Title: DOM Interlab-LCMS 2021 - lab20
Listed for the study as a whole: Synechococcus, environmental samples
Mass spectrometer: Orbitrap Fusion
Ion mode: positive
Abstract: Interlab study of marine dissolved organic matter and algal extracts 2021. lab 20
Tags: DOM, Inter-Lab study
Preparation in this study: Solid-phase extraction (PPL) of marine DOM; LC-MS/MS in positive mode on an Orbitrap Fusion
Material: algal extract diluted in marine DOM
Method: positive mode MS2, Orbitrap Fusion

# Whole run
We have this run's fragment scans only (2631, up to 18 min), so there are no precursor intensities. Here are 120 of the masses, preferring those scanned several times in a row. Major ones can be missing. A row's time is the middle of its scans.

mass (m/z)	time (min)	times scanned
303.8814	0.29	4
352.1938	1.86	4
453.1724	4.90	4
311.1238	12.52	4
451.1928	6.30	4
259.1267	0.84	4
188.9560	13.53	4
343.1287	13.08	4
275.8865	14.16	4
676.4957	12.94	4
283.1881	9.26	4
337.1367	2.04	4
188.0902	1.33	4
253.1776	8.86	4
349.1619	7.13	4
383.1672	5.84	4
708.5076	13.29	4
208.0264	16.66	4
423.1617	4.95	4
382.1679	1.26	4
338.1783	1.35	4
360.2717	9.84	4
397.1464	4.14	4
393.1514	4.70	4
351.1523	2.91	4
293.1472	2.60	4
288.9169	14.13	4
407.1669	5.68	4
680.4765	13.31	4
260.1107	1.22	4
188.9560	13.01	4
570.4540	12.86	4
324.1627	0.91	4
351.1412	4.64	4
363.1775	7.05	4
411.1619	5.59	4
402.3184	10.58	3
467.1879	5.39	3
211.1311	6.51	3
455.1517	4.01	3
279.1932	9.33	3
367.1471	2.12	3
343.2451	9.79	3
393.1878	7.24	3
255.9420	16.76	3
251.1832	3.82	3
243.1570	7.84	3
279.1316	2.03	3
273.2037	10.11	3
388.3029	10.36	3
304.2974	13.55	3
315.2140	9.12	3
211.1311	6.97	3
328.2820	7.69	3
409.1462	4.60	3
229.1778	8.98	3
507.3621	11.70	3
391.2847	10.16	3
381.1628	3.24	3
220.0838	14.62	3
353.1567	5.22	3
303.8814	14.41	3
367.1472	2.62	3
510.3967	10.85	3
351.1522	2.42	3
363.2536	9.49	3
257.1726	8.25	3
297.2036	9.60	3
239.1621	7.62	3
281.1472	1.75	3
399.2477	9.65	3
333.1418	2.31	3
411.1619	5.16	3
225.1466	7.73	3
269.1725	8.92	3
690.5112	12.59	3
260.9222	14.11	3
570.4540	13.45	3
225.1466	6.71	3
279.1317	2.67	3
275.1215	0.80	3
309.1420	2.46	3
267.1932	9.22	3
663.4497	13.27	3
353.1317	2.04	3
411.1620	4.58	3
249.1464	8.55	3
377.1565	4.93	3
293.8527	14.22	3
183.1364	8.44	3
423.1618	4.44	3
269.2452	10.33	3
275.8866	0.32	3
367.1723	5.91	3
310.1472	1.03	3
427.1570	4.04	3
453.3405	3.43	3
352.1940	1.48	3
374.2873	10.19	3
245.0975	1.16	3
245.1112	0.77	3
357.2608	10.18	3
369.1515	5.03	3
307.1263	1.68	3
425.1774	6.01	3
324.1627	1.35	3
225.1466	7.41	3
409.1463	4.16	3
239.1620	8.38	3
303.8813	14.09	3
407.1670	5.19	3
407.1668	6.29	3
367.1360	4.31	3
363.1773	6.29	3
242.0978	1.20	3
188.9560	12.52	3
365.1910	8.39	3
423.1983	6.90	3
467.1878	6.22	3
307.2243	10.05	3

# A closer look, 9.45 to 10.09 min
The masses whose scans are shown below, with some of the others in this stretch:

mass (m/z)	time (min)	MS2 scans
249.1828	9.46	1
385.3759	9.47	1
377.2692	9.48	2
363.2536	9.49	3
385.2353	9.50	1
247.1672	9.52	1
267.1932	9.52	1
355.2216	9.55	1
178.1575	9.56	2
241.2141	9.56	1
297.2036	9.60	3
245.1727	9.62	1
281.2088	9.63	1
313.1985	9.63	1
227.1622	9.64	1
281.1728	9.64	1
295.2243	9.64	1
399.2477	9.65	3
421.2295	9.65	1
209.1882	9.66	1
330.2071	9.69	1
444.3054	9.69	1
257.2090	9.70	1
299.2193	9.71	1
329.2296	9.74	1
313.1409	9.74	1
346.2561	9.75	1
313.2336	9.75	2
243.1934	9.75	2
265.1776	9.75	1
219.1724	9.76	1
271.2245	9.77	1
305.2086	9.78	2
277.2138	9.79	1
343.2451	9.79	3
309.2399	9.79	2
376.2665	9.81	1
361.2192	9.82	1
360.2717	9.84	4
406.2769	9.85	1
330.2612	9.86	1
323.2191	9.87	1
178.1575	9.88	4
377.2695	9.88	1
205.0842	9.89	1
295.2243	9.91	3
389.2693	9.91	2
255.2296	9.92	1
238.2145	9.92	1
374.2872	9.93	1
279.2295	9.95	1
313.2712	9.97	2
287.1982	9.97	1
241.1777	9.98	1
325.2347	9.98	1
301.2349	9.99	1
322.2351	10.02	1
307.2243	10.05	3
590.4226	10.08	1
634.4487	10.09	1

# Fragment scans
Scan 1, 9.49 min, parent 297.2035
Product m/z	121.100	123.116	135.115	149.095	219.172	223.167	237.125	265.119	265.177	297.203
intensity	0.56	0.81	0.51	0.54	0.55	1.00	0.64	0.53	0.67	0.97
Composition C17H29O4+; not identified further.
Assigned peaks: 297.203: C17H29O4+ (precursor) | 265.177: C16H25O3+ | 223.167: C14H23O2+ | 219.172: C15H23O+ | 149.095: C10H13O+ | 135.115: C10H15+ | 123.116: C9H15+ | 121.100: C9H13+

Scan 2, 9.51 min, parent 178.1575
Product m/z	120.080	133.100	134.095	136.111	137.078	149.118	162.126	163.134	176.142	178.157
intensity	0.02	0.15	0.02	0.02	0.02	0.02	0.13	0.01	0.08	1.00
Likely formula C12H19N ([M+H]+, ion C12H20N+). Likely class: Benzene and substituted derivatives.
Assigned peaks: 178.157: C12H20N+ (precursor) | 162.126: C11H16N+ | 149.118: C10H15N+• | 136.111: C9H14N+ | 134.095: C9H12N+ | 133.100: C10H13+ | 120.080: C8H10N+
Possible structures for C12H19N [M+H]+ (probability): 2,6-Diisopropylaniline, CC(C)c1cccc(C(C)C)c1N (0.31) | not listed (0.69)

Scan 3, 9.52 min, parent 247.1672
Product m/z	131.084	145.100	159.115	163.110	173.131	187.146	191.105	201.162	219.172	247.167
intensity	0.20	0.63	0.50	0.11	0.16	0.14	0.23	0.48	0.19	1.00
Composition C16H23O2+; not identified further.
Assigned peaks: 247.167: C16H23O2+ (precursor) | 219.172: C15H23O+ | 201.162: C15H21+ | 191.105: C12H15O2+ | 187.146: C14H19+ | 173.131: C13H17+ | 163.110: C11H15O+ | 159.115: C12H15+ | 145.100: C11H13+ | 131.084: C10H11+

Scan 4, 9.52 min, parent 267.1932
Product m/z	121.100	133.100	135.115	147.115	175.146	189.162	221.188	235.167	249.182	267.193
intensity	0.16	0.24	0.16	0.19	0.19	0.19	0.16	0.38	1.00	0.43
Composition C16H27O3+; not identified further.
Assigned peaks: 267.193: C16H27O3+ (precursor) | 249.182: C16H25O2+ | 235.167: C15H23O2+ | 221.188: C15H25O+ | 189.162: C14H21+ | 175.146: C13H19+ | 147.115: C11H15+ | 135.115: C10H15+ | 133.100: C10H13+ | 121.100: C9H13+

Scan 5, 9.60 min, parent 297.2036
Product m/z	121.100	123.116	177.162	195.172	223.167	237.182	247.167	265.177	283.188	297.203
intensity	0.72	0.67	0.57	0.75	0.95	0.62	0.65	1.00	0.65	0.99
Composition C17H29O4+; not identified further.
Assigned peaks: 297.203: C17H29O4+ (precursor) | 283.188: C16H27O4+ | 265.177: C16H25O3+ | 247.167: C16H23O2+ | 237.182: C15H25O2+ | 223.167: C14H23O2+ | 195.172: C13H23O+ | 177.162: C13H21+ | 123.116: C9H15+ | 121.100: C9H13+

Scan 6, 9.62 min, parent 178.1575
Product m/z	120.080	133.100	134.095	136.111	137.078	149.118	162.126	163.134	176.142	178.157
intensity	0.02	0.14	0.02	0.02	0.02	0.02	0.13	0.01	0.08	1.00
Likely formula C12H19N ([M+H]+, ion C12H20N+).
Assigned peaks: 178.157: C12H20N+ (precursor) | 162.126: C11H16N+ | 149.118: C10H15N+• | 136.111: C9H14N+ | 134.095: C9H12N+ | 133.100: C10H13+ | 120.080: C8H10N+
Possible structures for C12H19N [M+H]+ (probability): 2,6-Diisopropylaniline, CC(C)c1cccc(C(C)C)c1N (0.31) | not listed (0.69)

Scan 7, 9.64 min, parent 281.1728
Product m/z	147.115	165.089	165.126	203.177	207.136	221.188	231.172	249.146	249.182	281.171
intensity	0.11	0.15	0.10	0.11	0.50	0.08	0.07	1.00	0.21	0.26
Composition C16H25O4+; not identified further.
Assigned peaks: 281.171: C16H25O4+ (precursor) | 249.146: C15H21O3+ | 207.136: C13H19O2+ | 203.177: C15H23+ | 165.126: C11H17O+ | 165.089: C10H13O2+ | 147.115: C11H15+

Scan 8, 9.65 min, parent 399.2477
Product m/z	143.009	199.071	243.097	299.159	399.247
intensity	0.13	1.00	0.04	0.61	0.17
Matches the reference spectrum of Tri(butoxyethyl)phosphate. Formula C18H39O7P, ion [M+H]+, structure CCCCOCCOP(=O)(OCCOCCCC)OCCOCCCC. Ambiguous: CCCCOC(C)OP(=O)(OC(C)OCCCC)OC(C)OCCCC fits too.
Assigned peaks: 399.247: C18H40O7P+ (precursor) | 299.159: C12H28O6P+ | 243.097: C8H20O6P+ | 199.071: C6H16O5P+ | 143.009: C2H8O5P+

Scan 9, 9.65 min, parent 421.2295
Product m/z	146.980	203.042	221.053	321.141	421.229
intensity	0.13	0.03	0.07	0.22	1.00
Elutes with scan 8, and the two masses fit one molecule, C18H39O7P, as [M+H]+ there and [M+Na]+ here. The ion is then C18H39NaO7P+.
Assigned peaks: 421.229: C18H39NaO7P+ (precursor) | 321.141: C12H27NaO6P+ | 221.053: C6H15NaO5P+ | 203.042: C6H13NaO4P+ | 146.980: C2H5NaO4P+
Possible structures for C18H39O7P [M+Na]+ (probability): Tri(butoxyethyl)phosphate, CCCCOCCOP(=O)(OCCOCCCC)OCCOCCCC (0.17) | not listed (0.83)

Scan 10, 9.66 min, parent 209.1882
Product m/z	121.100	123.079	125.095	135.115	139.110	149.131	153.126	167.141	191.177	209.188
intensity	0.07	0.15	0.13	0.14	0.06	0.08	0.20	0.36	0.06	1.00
Composition C14H25O+; not identified further.
Assigned peaks: 209.188: C14H25O+ (precursor) | 191.177: C14H23+ | 167.141: C11H19O+ | 153.126: C10H17O+ | 149.131: C11H17+ | 139.110: C9H15O+ | 135.115: C10H15+ | 125.095: C8H13O+ | 123.079: C8H11O+ | 121.100: C9H13+

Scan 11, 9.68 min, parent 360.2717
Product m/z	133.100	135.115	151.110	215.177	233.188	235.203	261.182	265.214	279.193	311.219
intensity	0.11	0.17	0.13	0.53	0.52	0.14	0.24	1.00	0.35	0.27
Composition C19H38NO5+; not identified further.
Assigned peaks: 311.219: C18H31O4+ | 279.193: C17H27O3+ | 265.214: C17H29O2+ | 261.182: C17H25O2+ | 235.203: C16H27O+ | 233.188: C16H25O+ | 215.177: C16H23+ | 151.110: C10H15O+ | 135.115: C10H15+ | 133.100: C10H13+

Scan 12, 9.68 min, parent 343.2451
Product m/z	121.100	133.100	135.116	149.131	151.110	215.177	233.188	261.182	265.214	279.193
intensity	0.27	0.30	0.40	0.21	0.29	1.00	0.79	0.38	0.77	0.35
Likely formula C19H34O5 ([M+H]+, ion C19H35O5+).
Assigned peaks: 279.193: C17H27O3+ | 265.214: C17H29O2+ | 261.182: C17H25O2+ | 233.188: C16H25O+ | 215.177: C16H23+ | 151.110: C10H15O+ | 149.131: C11H17+ | 135.116: C10H15+ | 133.100: C10H13+ | 121.100: C9H13+

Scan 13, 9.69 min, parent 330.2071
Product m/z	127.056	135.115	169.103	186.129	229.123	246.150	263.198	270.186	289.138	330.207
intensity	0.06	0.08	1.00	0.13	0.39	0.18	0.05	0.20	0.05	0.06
Likely formula C17H31NO3S ([M+H]+, ion C17H32NO3S+).
Assigned peaks: 330.207: C17H32NO3S+ (precursor) | 270.186: C15H28NOS+ | 263.198: C17H27O2+ | 246.150: C12H24NO2S+ | 229.123: C12H21O2S+ | 186.129: C10H20NS+ | 169.103: C10H17S+ | 135.115: C10H15+ | 127.056: C7H11S+

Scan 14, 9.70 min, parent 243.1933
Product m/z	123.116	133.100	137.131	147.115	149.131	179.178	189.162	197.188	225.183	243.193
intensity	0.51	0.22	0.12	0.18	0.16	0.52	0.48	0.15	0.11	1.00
Composition C14H27O3+; not identified further.
Assigned peaks: 243.193: C14H27O3+ (precursor) | 225.183: C14H25O2+ | 197.188: C13H25O+ | 189.162: C14H21+ | 179.178: C13H23+ | 149.131: C11H17+ | 147.115: C11H15+ | 137.131: C10H17+ | 133.100: C10H13+ | 123.116: C9H15+

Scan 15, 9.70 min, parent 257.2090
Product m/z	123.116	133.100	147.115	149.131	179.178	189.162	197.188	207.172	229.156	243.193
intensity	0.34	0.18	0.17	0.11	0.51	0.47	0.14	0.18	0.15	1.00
Likely formula C15H28O3 ([M+H]+, ion C15H29O3+).
Assigned peaks: 243.193: C14H27O3+ | 207.172: C14H23O+ | 197.188: C13H25O+ | 189.162: C14H21+ | 179.178: C13H23+ | 133.100: C10H13+ | 123.116: C9H15+

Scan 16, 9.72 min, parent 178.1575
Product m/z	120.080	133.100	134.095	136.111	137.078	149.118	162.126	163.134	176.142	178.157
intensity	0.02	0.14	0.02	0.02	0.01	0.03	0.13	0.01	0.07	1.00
Composition C12H20N+; not identified further. Likely class: Benzene and substituted derivatives.
Assigned peaks: 178.157: C12H20N+ (precursor) | 162.126: C11H16N+ | 149.118: C10H15N+• | 136.111: C9H14N+ | 134.095: C9H12N+ | 133.100: C10H13+ | 120.080: C8H10N+

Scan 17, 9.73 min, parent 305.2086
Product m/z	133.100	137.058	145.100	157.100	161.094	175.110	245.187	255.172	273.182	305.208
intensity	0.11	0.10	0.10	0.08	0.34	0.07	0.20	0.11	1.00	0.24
Composition C19H29O3+; not identified further.
Assigned peaks: 305.208: C19H29O3+ (precursor) | 273.182: C18H25O2+ | 255.172: C18H23O+ | 245.187: C17H25O+ | 175.110: C12H15O+ | 161.094: C11H13O+ | 157.100: C12H13+ | 145.100: C11H13+ | 137.058: C8H9O2+ | 133.100: C10H13+

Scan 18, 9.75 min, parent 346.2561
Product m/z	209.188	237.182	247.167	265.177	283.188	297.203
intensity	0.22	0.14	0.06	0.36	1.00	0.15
Likely formula C18H32O5 ([M+NH4]+, ion C18H36NO5+).
Assigned peaks: 297.203: C17H29O4+ | 283.188: C16H27O4+ | 265.177: C16H25O3+ | 247.167: C16H23O2+ | 237.182: C15H25O2+ | 209.188: C14H25O+

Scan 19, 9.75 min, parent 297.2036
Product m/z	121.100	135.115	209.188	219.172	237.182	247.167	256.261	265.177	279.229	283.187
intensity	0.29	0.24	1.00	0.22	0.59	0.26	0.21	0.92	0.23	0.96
Composition C17H29O4+; not identified further.
Assigned peaks: 283.187: C16H27O4+ | 265.177: C16H25O3+ | 247.167: C16H23O2+ | 237.182: C15H25O2+ | 219.172: C15H23O+ | 209.188: C14H25O+ | 135.115: C10H15+ | 121.100: C9H13+

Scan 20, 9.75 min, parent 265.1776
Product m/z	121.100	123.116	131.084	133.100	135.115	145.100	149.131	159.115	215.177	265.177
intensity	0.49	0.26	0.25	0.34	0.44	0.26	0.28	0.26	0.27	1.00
Composition C16H25O3+; not identified further.
Assigned peaks: 265.177: C16H25O3+ (precursor) | 159.115: C12H15+ | 149.131: C11H17+ | 145.100: C11H13+ | 135.115: C10H15+ | 133.100: C10H13+ | 131.084: C10H11+ | 123.116: C9H15+ | 121.100: C9H13+

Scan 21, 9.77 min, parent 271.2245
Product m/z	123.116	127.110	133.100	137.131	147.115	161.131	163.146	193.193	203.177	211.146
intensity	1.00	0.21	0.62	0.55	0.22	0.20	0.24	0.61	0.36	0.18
Likely formula C16H30O3 ([M+H]+, ion C16H31O3+).
Assigned peaks: 203.177: C15H23+ | 193.193: C14H25+ | 147.115: C11H15+ | 137.131: C10H17+ | 133.100: C10H13+ | 127.110: C8H15O+ | 123.116: C9H15+

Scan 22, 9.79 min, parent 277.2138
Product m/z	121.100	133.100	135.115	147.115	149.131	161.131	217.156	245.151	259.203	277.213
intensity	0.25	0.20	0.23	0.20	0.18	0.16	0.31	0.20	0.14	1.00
Composition C18H29O2+; not identified further.
Assigned peaks: 277.213: C18H29O2+ (precursor) | 259.203: C18H27O+ | 217.156: C15H21O+ | 161.131: C12H17+ | 149.131: C11H17+ | 147.115: C11H15+ | 135.115: C10H15+ | 133.100: C10H13+ | 121.100: C9H13+

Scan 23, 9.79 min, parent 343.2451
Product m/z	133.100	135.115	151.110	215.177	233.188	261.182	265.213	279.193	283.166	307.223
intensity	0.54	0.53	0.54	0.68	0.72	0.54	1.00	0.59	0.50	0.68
Likely formula C19H34O5 ([M+H]+, ion C19H35O5+).
Assigned peaks: 307.223: C19H31O3+ | 279.193: C17H27O3+ | 265.213: C17H29O2+ | 261.182: C17H25O2+ | 233.188: C16H25O+ | 215.177: C16H23+ | 151.110: C10H15O+ | 135.115: C10H15+ | 133.100: C10H13+

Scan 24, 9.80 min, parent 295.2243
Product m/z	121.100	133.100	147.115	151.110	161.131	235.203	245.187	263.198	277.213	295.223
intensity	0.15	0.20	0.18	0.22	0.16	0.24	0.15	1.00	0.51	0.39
Composition C18H31O3+; not identified further.
Assigned peaks: 295.223: C18H31O3+ (precursor) | 277.213: C18H29O2+ | 263.198: C17H27O2+ | 245.187: C17H25O+ | 235.203: C16H27O+ | 161.131: C12H17+ | 151.110: C10H15O+ | 147.115: C11H15+ | 133.100: C10H13+ | 121.100: C9H13+

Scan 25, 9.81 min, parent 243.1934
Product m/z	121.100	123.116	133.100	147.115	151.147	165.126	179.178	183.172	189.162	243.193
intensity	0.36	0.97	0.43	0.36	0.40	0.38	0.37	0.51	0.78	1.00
Likely formula C14H26O3 ([M+H]+, ion C14H27O3+).
Assigned peaks: 243.193: C14H27O3+ (precursor) | 189.162: C14H21+ | 183.172: C12H23O+ | 179.178: C13H23+ | 165.126: C11H17O+ | 151.147: C11H19+ | 147.115: C11H15+ | 133.100: C10H13+ | 123.116: C9H15+ | 121.100: C9H13+

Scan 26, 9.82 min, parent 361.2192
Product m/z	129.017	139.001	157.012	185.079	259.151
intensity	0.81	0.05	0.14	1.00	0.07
C18H32O7, seen as [M+H]+. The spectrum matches Tributyl citrate, CCCCOC(=O)CC(O)(CC(=O)OCCCC)C(=O)OCCCC (MSI level 2).
Assigned peaks: 259.151: C13H23O5+ | 185.079: C9H13O4+ | 157.012: C6H5O5+ | 129.017: C5H5O4+

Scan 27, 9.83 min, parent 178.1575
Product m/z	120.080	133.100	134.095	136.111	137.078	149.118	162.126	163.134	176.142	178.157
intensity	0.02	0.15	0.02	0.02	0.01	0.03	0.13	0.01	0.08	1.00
Likely formula C12H19N ([M+H]+, ion C12H20N+).
Assigned peaks: 178.157: C12H20N+ (precursor) | 162.126: C11H16N+ | 149.118: C10H15N+• | 136.111: C9H14N+ | 134.095: C9H12N+ | 133.100: C10H13+ | 120.080: C8H10N+
Possible structures for C12H19N [M+H]+ (probability): 2,6-Diisopropylaniline, CC(C)c1cccc(C(C)C)c1N (0.31) | not listed (0.69)

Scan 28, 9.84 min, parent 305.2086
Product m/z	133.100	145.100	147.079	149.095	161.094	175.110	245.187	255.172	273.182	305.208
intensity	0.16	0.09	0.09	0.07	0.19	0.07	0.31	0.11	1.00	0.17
Composition C19H29O3+; not identified further.
Assigned peaks: 305.208: C19H29O3+ (precursor) | 273.182: C18H25O2+ | 255.172: C18H23O+ | 245.187: C17H25O+ | 175.110: C12H15O+ | 161.094: C11H13O+ | 149.095: C10H13O+ | 147.079: C10H11O+ | 145.100: C11H13+ | 133.100: C10H13+

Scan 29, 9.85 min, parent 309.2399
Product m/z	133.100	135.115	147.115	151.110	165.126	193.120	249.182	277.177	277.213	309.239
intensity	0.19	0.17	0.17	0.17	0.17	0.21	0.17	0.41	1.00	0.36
Composition C19H33O3+; not identified further.
Assigned peaks: 309.239: C19H33O3+ (precursor) | 277.213: C18H29O2+ | 249.182: C16H25O2+ | 193.120: C12H17O2+ | 165.126: C11H17O+ | 151.110: C10H15O+ | 147.115: C11H15+ | 135.115: C10H15+ | 133.100: C10H13+

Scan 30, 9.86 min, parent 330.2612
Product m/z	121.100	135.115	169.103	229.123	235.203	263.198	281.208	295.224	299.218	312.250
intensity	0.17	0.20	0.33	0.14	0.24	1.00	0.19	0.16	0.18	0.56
Composition C18H36NO4+; not identified further.
Assigned peaks: 312.250: C18H34NO3+ | 299.218: C17H31O4+ | 295.224: C18H31O3+ | 281.208: C17H29O3+ | 263.198: C17H27O2+ | 235.203: C16H27O+ | 135.115: C10H15+ | 121.100: C9H13+

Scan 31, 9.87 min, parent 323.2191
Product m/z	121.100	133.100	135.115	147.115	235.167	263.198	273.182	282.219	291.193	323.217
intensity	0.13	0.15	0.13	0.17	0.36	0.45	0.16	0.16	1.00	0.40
Composition C19H31O4+; not identified further.
Assigned peaks: 323.217: C19H31O4+ (precursor) | 291.193: C18H27O3+ | 273.182: C18H25O2+ | 263.198: C17H27O2+ | 235.167: C15H23O2+ | 147.115: C11H15+ | 135.115: C10H15+ | 133.100: C10H13+ | 121.100: C9H13+

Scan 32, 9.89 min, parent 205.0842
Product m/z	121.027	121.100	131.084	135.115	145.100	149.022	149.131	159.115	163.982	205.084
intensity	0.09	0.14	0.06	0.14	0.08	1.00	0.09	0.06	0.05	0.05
Likely formula C12H12O3 ([M+H]+, ion C12H13O3+).
Assigned peaks: 205.084: C12H13O3+ (precursor) | 149.022: C8H5O3+ | 131.084: C10H11+ | 121.100: C9H13+ | 121.027: C7H5O2+

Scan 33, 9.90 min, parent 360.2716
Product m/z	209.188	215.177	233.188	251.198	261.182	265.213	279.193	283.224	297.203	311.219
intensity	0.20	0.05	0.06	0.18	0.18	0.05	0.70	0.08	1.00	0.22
This mass peaks at the same time as that of scan 12, and together they fit one molecule, C19H34O5, as [M+H]+ there and [M+NH4]+ here. The ion is then C19H38NO5+.
Assigned peaks: 311.219: C18H31O4+ | 297.203: C17H29O4+ | 283.224: C17H31O3+ | 279.193: C17H27O3+ | 265.213: C17H29O2+ | 261.182: C17H25O2+ | 251.198: C16H27O2+ | 233.188: C16H25O+ | 215.177: C16H23+ | 209.188: C14H25O+

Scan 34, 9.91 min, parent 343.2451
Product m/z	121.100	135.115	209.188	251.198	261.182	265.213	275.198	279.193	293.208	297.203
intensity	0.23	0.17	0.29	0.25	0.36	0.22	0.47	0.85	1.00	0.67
Likely formula C19H34O5 ([M+H]+, ion C19H35O5+).
Assigned peaks: 297.203: C17H29O4+ | 293.208: C18H29O3+ | 279.193: C17H27O3+ | 275.198: C18H27O2+ | 265.213: C17H29O2+ | 261.182: C17H25O2+ | 251.198: C16H27O2+ | 209.188: C14H25O+ | 135.115: C10H15+ | 121.100: C9H13+

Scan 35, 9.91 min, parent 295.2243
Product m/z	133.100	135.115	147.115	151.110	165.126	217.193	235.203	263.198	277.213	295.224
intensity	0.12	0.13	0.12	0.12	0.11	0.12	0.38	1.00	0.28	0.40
Composition C18H31O3+; not identified further.
Assigned peaks: 295.224: C18H31O3+ (precursor) | 277.213: C18H29O2+ | 263.198: C17H27O2+ | 235.203: C16H27O+ | 217.193: C16H25+ | 165.126: C11H17O+ | 151.110: C10H15O+ | 147.115: C11H15+ | 135.115: C10H15+ | 133.100: C10H13+

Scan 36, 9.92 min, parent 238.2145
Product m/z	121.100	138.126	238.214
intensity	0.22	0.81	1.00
Likely formula C15H27NO ([M+H]+, ion C15H28NO+).
Assigned peaks: 238.214: C15H28NO+ (precursor) | 138.126: C9H16N+ | 121.100: C9H13+

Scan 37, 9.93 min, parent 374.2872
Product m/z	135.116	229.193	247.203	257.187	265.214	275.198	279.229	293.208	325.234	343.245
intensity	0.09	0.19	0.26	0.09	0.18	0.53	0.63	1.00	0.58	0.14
Composition C20H40NO5+; not identified further.
Assigned peaks: 343.245: C19H35O5+ | 325.234: C19H33O4+ | 293.208: C18H29O3+ | 279.229: C18H31O2+ | 275.198: C18H27O2+ | 265.214: C17H29O2+ | 257.187: C18H25O+ | 247.203: C17H27O+ | 229.193: C17H25+ | 135.116: C10H15+

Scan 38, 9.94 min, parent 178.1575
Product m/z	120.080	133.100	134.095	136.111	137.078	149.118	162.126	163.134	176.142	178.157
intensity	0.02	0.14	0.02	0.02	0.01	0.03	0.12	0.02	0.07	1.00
Likely formula C12H19N ([M+H]+, ion C12H20N+). Likely class: Benzene and substituted derivatives.
Assigned peaks: 178.157: C12H20N+ (precursor) | 163.134: C11H17N+• | 162.126: C11H16N+ | 149.118: C10H15N+• | 136.111: C9H14N+ | 134.095: C9H12N+ | 133.100: C10H13+ | 120.080: C8H10N+
Possible structures for C12H19N [M+H]+ (probability): 2,6-Diisopropylaniline, CC(C)c1cccc(C(C)C)c1N (0.31) | not listed (0.69)

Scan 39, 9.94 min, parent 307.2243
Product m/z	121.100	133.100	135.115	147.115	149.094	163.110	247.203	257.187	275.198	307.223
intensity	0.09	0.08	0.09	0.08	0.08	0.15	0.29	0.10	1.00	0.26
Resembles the [M+H]+ spectrum of 8-[3-oxo-2-[(E)-pent-2-enyl]cyclopenten-1-yl]octanoic acid (CCC=CCC1=C(CCCCCCCC(=O)O)CCC1=O, m/z 293.2111); the precursor differs by +CH2. Likely C19H30O3, observed as [M+H]+. The scaffold is a hypothesis.
Assigned peaks: 307.223: C19H31O3+ (precursor) | 275.198: C18H27O2+ | 257.187: C18H25O+ | 247.203: C17H27O+ | 163.110: C11H15O+ | 149.094: C10H13O+ | 147.115: C11H15+ | 135.115: C10H15+ | 133.100: C10H13+ | 121.100: C9H13+

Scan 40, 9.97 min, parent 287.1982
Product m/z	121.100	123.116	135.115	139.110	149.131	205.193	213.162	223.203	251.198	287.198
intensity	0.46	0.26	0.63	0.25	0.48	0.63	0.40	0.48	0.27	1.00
Composition C19H27O2+; not identified further.
Assigned peaks: 287.198: C19H27O2+ (precursor) | 213.162: C16H21+ | 205.193: C15H25+ | 149.131: C11H17+ | 139.110: C9H15O+ | 135.115: C10H15+ | 123.116: C9H15+ | 121.100: C9H13+

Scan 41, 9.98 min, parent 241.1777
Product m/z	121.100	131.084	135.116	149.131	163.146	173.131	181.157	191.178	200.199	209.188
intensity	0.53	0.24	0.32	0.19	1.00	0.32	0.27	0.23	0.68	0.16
Composition C14H25O3+; not identified further.
Assigned peaks: 181.157: C12H21O+ | 173.131: C13H17+ | 163.146: C12H19+ | 149.131: C11H17+ | 135.116: C10H15+ | 131.084: C10H11+ | 121.100: C9H13+

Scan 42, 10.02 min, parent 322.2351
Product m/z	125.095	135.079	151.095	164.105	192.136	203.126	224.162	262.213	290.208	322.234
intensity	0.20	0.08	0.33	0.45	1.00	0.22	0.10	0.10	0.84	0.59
Likely formula C19H31NO3 ([M+H]+, ion C19H32NO3+).
Assigned peaks: 322.234: C19H32NO3+ (precursor) | 290.208: C18H28NO2+ | 262.213: C17H28NO+ | 224.162: C13H22NO2+ | 192.136: C12H18NO+ | 164.105: C10H14NO+ | 135.079: C9H11O+ | 125.095: C8H13O+

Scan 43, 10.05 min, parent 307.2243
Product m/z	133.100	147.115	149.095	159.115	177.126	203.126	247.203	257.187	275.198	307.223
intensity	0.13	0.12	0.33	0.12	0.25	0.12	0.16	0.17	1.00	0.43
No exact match. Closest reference: 8-[3-oxo-2-[(E)-pent-2-enyl]cyclopenten-1-yl]octanoic acid, CCC=CCC1=C(CCCCCCCC(=O)O)CCC1=O ([M+H]+ 293.2111), shifted by +14.0157 (+CH2). Likely C19H30O3, observed as [M+H]+. The formula is firmer than the structure.
Assigned peaks: 307.223: C19H31O3+ (precursor) | 275.198: C18H27O2+ | 257.187: C18H25O+ | 247.203: C17H27O+ | 177.126: C12H17O+ | 159.115: C12H15+ | 149.095: C10H13O+ | 147.115: C11H15+ | 133.100: C10H13+

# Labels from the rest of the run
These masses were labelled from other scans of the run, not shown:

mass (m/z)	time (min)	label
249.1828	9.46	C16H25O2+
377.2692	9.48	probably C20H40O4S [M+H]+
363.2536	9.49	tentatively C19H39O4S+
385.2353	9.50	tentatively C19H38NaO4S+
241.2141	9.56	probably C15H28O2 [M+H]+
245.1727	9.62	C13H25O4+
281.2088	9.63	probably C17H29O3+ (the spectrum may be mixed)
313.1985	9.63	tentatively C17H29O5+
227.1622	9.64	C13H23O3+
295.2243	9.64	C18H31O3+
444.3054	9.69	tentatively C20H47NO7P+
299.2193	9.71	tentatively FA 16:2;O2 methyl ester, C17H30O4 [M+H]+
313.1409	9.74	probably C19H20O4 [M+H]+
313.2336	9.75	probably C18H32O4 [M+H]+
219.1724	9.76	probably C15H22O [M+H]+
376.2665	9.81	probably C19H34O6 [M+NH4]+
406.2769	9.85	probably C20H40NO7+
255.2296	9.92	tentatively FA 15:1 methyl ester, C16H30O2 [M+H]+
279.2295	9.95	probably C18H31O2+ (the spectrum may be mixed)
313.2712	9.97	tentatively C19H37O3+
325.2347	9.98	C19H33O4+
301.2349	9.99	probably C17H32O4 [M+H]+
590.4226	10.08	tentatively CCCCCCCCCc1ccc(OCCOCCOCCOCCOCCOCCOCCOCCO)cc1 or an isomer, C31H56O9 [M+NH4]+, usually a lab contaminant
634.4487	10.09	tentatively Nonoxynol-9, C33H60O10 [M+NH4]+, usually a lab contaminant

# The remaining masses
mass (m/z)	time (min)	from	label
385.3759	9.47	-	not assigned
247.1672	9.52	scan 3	C16H23O2+
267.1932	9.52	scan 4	C16H27O3+
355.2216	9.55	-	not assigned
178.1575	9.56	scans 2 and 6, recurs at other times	probably C12H19N [M+H]+ (perhaps background, or a peak's tail)
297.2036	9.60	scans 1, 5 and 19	C17H29O4+
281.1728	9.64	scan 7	C16H25O4+
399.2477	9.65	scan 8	putatively Tri(butoxyethyl)phosphate or an isomer, C18H39O7P [M+H]+, usually a lab contaminant
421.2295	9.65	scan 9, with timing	probably [M+Na]+ of the molecule that gives 399.2477 (putatively Tri(butoxyethyl)phosphate or an isomer), usually a lab contaminant
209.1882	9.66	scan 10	C14H25O+
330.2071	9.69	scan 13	probably C17H31NO3S [M+H]+
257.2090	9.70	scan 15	probably C15H28O3 [M+H]+
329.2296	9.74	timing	probably [M+H]+ of the molecule that gives 346.2561 (C18H32O5)
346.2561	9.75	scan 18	probably C18H32O5 [M+NH4]+
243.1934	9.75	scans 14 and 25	probably C14H26O3 [M+H]+
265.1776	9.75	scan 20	C16H25O3+
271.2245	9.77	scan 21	probably C16H30O3 [M+H]+
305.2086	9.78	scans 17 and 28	C19H29O3+
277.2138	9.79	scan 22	C18H29O2+
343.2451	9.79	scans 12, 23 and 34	probably C19H34O5 [M+H]+
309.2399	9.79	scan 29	C19H33O3+
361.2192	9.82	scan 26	putatively Tributyl citrate, C18H32O7 [M+H]+, usually a lab contaminant
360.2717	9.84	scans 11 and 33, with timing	probably [M+NH4]+ of the molecule that gives 343.2451 (C19H34O5)
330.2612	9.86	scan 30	C18H36NO4+
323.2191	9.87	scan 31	C19H31O4+
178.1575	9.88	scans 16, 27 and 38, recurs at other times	probably C12H19N [M+H]+ (perhaps background, or a peak's tail)
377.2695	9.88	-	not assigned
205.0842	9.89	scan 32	probably C12H12O3 [M+H]+
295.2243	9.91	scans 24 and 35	C18H31O3+
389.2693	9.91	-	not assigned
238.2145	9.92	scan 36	probably C15H27NO [M+H]+
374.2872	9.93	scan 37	C20H40NO5+
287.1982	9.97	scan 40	C19H27O2+
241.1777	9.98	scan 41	C14H25O3+
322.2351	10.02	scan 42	probably C19H31NO3 [M+H]+
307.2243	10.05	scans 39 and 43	probably C19H30O3 [M+H]+

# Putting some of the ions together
- At 9.65 min, 2 masses probably come from one molecule, putatively Tri(butoxyethyl)phosphate or an isomer (C18H39O7P), usually a lab contaminant: 399.2477 [M+H]+ and 421.2295 [M+Na]+.
- At 9.75 min, 2 masses probably come from one molecule, C18H32O5: 346.2561 [M+NH4]+ and 329.2296 [M+H]+.
- At 9.79 min, 2 masses probably come from one molecule, C19H34O5: 343.2451 [M+H]+ and 360.2717 [M+NH4]+.